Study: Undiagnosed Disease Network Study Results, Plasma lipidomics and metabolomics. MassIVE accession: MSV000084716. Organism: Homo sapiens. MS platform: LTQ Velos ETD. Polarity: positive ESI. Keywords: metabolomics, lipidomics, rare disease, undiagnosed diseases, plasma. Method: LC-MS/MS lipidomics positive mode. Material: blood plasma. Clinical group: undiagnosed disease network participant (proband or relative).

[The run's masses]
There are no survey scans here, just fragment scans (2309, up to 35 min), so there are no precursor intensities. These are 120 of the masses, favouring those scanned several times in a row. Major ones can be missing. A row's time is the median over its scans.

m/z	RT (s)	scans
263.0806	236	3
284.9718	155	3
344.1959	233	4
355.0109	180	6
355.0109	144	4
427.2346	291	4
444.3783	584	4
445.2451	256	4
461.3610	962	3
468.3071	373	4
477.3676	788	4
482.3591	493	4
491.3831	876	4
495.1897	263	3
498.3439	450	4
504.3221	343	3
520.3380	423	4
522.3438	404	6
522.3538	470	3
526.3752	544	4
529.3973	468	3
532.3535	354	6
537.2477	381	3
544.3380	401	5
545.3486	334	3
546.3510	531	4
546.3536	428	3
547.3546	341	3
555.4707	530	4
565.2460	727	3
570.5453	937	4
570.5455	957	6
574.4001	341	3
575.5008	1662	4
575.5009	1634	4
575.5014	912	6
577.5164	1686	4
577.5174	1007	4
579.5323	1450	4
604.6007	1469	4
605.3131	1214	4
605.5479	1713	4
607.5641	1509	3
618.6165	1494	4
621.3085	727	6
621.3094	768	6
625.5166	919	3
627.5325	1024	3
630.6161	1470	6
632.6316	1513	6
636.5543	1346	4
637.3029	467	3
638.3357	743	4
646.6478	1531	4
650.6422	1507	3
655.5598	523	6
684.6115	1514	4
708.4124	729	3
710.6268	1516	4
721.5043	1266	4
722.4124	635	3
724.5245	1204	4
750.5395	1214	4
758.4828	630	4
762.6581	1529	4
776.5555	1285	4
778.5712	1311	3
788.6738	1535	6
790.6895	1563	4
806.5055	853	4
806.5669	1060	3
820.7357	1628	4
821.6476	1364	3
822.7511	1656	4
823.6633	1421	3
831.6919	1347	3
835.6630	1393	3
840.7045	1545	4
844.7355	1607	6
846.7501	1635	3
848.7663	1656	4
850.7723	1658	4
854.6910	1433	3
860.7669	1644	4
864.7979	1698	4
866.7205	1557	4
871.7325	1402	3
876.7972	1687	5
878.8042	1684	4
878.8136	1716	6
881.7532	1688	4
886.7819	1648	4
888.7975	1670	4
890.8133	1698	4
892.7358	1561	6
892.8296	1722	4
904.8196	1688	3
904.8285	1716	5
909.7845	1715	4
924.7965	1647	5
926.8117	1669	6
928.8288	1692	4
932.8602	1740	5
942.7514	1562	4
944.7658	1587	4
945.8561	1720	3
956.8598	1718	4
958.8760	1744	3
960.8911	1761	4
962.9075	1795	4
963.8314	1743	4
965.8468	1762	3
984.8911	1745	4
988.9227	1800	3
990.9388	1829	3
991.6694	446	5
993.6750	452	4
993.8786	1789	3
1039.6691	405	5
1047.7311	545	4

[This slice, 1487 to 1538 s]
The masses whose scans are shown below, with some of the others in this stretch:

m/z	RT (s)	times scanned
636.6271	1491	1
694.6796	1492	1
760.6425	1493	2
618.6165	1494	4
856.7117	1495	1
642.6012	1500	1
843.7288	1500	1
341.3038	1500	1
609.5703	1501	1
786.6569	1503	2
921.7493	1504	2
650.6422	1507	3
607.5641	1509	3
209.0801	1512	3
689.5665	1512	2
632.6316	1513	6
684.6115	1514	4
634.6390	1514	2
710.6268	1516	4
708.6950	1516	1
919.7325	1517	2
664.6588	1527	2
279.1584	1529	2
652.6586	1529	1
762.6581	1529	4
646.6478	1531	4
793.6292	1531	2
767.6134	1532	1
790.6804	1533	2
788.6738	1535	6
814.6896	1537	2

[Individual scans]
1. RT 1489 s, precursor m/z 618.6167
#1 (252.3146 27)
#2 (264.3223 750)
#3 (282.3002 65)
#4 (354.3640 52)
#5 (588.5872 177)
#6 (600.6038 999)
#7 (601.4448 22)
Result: Best ion formula, uncertain: C41H80NO2+. This scan alone may not settle the call.

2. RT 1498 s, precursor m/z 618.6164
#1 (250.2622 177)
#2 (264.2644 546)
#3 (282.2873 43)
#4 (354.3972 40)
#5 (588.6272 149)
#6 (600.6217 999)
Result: Composition C41H80NO2+; not identified further. This scan alone may not settle the call. Some main peaks are unassigned, so the spectrum may be mixed.

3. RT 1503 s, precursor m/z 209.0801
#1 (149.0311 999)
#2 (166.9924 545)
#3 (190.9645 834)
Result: Best ion formula, uncertain: C11H13O4+. Some main peaks are unassigned, so the spectrum may be mixed.

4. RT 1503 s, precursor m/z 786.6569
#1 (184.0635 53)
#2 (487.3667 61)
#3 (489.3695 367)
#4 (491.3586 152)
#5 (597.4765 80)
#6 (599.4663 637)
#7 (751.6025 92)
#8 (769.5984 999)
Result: Best ion formula, uncertain: C49H88NO6+. This scan alone may not settle the call. Some main peaks are unassigned, so the spectrum may be mixed.

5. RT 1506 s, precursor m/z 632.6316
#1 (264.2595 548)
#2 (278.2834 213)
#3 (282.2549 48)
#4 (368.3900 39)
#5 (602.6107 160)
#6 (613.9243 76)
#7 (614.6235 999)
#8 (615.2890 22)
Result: Tentatively the lipid Cer 42:1;O2 (C42H83NO3, [M+H-H2O]+). This scan alone may not settle the call.
Peaks: 614.6235 C42H80NO+ loss of H2O | 278.2834 C19H36N+

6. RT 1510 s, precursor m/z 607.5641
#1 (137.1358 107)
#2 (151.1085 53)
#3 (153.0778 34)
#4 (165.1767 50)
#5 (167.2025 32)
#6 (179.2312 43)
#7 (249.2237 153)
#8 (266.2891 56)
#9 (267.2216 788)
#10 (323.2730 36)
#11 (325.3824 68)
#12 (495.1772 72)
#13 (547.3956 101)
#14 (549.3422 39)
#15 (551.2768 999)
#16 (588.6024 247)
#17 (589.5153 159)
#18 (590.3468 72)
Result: Best ion formula, uncertain: C39H75O4+. This scan alone may not settle the call.

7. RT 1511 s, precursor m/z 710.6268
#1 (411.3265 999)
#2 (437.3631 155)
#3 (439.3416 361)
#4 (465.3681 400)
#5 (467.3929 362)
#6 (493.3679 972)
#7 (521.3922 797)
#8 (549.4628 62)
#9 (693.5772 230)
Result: Best ion formula, uncertain: C43H84NO6+. Some main peaks are unassigned, so the spectrum may be mixed.

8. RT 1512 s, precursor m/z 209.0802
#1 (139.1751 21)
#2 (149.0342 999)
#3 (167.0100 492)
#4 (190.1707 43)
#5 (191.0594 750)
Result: Composition C11H13O4+; not identified further. This scan alone may not settle the call. Some main peaks are unassigned, so the spectrum may be mixed.

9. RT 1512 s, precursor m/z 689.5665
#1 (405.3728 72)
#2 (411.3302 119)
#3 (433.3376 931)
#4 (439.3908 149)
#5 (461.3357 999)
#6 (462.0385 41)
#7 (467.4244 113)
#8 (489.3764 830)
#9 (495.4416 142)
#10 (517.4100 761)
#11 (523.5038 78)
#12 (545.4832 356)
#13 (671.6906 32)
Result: Composition C41H78NaO6+; not identified further. This scan alone may not settle the call. Some main peaks are unassigned, so the spectrum may be mixed.

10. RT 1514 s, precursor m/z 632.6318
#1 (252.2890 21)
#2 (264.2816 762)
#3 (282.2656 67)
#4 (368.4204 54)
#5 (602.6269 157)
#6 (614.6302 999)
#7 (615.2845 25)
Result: Best ion formula, uncertain: C42H82NO2+. This scan alone may not settle the call.

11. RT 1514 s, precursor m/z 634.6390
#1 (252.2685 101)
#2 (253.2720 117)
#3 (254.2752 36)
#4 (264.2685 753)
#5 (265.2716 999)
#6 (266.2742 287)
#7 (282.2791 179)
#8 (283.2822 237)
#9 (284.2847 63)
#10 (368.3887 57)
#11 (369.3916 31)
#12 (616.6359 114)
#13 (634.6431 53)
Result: Best ion formula, uncertain: C42H82NO2+. The selected precursor is its M+2 isotope peak.

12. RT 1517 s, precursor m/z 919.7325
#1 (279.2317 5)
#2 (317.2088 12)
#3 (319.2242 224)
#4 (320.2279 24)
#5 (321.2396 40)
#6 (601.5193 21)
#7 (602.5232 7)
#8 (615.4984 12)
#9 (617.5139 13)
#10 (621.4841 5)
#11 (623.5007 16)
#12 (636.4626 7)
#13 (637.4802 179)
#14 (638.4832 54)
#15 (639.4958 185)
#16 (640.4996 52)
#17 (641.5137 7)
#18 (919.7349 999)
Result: Best ion formula, uncertain: C57H100NaO7+.
Peaks: 919.7349 precursor | 617.5139 C39H69O5+ | 615.4984 C39H67O5+ | 601.5193 C39H69O4+ | 321.2396 C18H34NaO3+ | 319.2242 C18H32NaO3+ | 317.2088 C18H30NaO3+

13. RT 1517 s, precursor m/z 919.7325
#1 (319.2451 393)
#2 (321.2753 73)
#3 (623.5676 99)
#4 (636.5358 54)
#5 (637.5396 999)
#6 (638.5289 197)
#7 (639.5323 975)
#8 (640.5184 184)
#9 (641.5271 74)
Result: Best ion formula, uncertain: C57H100NaO7+.
Peaks: 641.5271 C43H70NaO2+ | 637.5396 C39H73O6+ | 321.2753 C19H38NaO2+

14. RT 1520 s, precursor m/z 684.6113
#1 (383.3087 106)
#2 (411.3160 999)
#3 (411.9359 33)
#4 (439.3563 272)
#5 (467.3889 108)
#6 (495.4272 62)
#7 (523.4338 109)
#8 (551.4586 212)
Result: Best ion formula, uncertain: C41H82NO6+. Some main peaks are unassigned, so the spectrum may be mixed.

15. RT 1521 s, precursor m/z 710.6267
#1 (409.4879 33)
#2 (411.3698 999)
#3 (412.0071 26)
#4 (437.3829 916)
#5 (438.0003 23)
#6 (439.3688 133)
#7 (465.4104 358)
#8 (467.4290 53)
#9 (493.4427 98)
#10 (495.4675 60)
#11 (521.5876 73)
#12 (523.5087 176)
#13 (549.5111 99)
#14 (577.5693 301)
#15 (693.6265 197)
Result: Composition C43H84NO6+; not identified further. Class: Glycerolipids. This scan alone may not settle the call.
Peaks: 577.5693 C42H73+ | 523.5087 C34H67O3+ loss of C9H17NO3

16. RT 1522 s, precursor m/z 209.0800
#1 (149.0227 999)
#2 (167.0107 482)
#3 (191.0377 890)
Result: Composition C11H13O4+; not identified further. Some main peaks are unassigned, so the spectrum may be mixed.

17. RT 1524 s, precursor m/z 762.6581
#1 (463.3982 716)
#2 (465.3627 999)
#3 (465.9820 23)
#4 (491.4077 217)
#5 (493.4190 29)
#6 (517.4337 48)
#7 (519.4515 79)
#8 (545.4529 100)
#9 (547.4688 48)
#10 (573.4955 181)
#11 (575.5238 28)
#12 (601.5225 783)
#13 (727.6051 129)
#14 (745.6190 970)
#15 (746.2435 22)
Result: Composition C47H88NO6+; not identified further.

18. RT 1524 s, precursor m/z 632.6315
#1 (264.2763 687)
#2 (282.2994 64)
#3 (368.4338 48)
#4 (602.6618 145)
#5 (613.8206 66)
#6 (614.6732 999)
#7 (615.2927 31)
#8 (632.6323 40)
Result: Best ion formula, uncertain: C42H82NO2+. This scan alone may not settle the call. Some main peaks are unassigned, so the spectrum may be mixed.

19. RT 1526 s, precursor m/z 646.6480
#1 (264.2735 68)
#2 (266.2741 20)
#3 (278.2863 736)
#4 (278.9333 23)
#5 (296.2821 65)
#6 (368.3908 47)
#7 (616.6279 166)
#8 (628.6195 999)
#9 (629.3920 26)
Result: Composition C43H84NO2+; not identified further. This scan alone may not settle the call.

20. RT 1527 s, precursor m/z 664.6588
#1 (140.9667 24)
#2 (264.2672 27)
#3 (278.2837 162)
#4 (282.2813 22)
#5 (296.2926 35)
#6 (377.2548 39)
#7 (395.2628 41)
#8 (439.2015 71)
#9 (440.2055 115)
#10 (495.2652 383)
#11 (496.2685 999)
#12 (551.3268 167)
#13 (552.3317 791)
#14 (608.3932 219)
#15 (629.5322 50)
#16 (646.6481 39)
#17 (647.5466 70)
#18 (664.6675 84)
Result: Best ion formula, uncertain: C43H86NO3+. Some main peaks are unassigned, so the spectrum may be mixed.

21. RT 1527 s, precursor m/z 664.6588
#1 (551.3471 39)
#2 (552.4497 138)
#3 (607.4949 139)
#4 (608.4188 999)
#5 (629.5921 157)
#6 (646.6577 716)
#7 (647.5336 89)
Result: Best ion formula, uncertain: C43H86NO3+. Some main peaks are unassigned, so the spectrum may be mixed.

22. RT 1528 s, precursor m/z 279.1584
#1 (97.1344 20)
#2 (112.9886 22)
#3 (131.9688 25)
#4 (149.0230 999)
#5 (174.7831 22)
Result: Likely formula C16H22O4 ([M+H]+, ion C16H23O4+). Class: Benzene and substituted derivatives.
Peaks: 149.0230 C8H5O3+ loss of C8H18O
Chance of each structure for C16H22O4 [M+H]+: 27% Diisobutyl phthalate, CC(C)COC(=O)c1ccccc1C(=O)OCC(C)C | 8% Dibutyl phthalate, CCCCOC(=O)c1ccccc1C(=O)OCCCC | 6% Octyl hydrogen phthalate, CCCCCCCCOC(=O)c1ccccc1C(=O)O | 59% none of these

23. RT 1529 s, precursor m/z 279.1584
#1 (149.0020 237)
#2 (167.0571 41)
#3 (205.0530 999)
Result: Composition C16H23O4+; not identified further. This scan alone may not settle the call. Some main peaks are unassigned, so the spectrum may be mixed.

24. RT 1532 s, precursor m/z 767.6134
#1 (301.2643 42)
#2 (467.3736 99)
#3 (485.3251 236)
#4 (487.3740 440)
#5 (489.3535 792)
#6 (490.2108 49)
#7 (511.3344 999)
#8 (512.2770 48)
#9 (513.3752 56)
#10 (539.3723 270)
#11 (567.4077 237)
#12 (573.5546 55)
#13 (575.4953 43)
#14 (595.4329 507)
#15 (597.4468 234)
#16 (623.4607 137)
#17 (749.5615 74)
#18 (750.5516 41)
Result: Composition C47H84NaO6+; not identified further. Class: Glycerolipids. This scan alone may not settle the call.
Peaks: 623.4607 C38H64NaO5+ loss of C9H20O | 597.4468 C36H62NaO5+ loss of C11H22O | 595.4329 C36H60NaO5+ loss of C11H24O | 573.5546 C37H74NaO2+ loss of C10H10O4 | 489.3535 C28H50NaO5+ | 487.3740 C29H52NaO4+ | 467.3736 C28H51O5+

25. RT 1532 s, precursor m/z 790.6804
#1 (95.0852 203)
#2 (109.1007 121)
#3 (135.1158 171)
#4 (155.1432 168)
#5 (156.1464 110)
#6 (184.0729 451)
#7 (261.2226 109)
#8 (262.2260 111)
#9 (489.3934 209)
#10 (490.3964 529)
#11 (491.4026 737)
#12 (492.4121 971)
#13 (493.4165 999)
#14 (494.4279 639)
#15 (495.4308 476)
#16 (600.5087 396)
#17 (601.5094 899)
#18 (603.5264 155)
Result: Fragments with one fitting formula: 155.1432 C10H19O+, 109.1007 C8H13+, 95.0852 C7H11+. No confident formula. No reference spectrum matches.

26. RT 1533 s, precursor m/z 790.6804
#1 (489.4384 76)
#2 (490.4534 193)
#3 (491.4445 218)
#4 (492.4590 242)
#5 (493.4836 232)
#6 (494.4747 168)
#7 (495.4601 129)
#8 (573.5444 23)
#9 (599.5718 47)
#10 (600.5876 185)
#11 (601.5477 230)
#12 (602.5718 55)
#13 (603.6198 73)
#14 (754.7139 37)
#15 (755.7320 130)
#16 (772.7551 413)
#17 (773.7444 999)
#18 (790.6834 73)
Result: Best ion formula, uncertain: C49H90NO6+. The selected precursor is its M+2 isotope peak.

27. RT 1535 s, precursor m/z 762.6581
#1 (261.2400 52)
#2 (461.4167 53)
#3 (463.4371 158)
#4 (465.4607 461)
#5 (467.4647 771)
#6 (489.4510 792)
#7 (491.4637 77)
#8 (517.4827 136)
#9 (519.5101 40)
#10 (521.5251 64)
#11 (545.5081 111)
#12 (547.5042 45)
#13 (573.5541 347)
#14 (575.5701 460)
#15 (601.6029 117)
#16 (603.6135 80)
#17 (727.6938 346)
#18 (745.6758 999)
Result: Best ion formula, uncertain: C47H88NO6+. This scan alone may not settle the call. Some main peaks are unassigned, so the spectrum may be mixed.

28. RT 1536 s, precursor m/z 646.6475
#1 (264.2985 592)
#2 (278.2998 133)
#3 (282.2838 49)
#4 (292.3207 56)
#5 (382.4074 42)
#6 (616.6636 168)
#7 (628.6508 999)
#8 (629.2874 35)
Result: Composition C43H84NO2+; not identified further. This scan alone may not settle the call. Some main peaks are unassigned, so the spectrum may be mixed.

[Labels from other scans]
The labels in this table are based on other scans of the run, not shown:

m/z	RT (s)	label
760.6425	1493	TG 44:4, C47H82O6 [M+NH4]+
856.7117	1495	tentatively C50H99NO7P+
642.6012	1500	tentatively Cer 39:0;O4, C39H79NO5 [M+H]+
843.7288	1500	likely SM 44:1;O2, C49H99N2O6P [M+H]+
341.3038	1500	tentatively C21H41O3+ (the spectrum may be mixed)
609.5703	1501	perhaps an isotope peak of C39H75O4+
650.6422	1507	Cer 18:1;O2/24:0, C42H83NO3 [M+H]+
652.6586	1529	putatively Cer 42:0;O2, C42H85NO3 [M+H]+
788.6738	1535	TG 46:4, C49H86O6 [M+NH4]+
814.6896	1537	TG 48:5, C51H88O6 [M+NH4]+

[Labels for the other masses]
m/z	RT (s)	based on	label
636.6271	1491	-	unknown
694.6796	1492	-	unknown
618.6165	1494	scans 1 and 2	tentatively C41H80NO2+
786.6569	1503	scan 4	tentatively C49H88NO6+ (the spectrum may be mixed)
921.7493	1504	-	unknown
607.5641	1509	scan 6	tentatively C39H75O4+
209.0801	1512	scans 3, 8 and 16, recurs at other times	tentatively C11H13O4+ (the spectrum may be mixed) (perhaps background, or a peak's tail)
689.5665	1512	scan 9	probably C41H78NaO6+ (the spectrum may be mixed)
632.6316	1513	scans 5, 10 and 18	tentatively Cer 42:1;O2, C42H83NO3 [M+H-H2O]+
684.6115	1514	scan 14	tentatively C41H82NO6+ (the spectrum may be mixed)
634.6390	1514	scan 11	perhaps an isotope peak of C42H82NO2+
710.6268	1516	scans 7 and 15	tentatively C43H84NO6+ (the spectrum may be mixed)
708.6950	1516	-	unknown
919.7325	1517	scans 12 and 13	tentatively C57H100NaO7+
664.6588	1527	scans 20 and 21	tentatively C43H86NO3+ (the spectrum may be mixed)
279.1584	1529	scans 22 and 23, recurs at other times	probably C16H22O4 [M+H]+ (perhaps background, or a peak's tail)
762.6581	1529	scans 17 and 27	probably C47H88NO6+
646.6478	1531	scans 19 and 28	probably C43H84NO2+
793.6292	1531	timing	probably [M+Na]+ of the molecule that gives 788.6738 (TG 46:4)
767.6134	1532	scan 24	probably C47H84NaO6+
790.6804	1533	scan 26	perhaps an isotope peak of C49H90NO6+

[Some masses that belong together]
- At 1535 s, 2 masses probably come from one molecule, TG 46:4 (C49H86O6): 788.6738 [M+NH4]+ and 793.6292 [M+Na]+.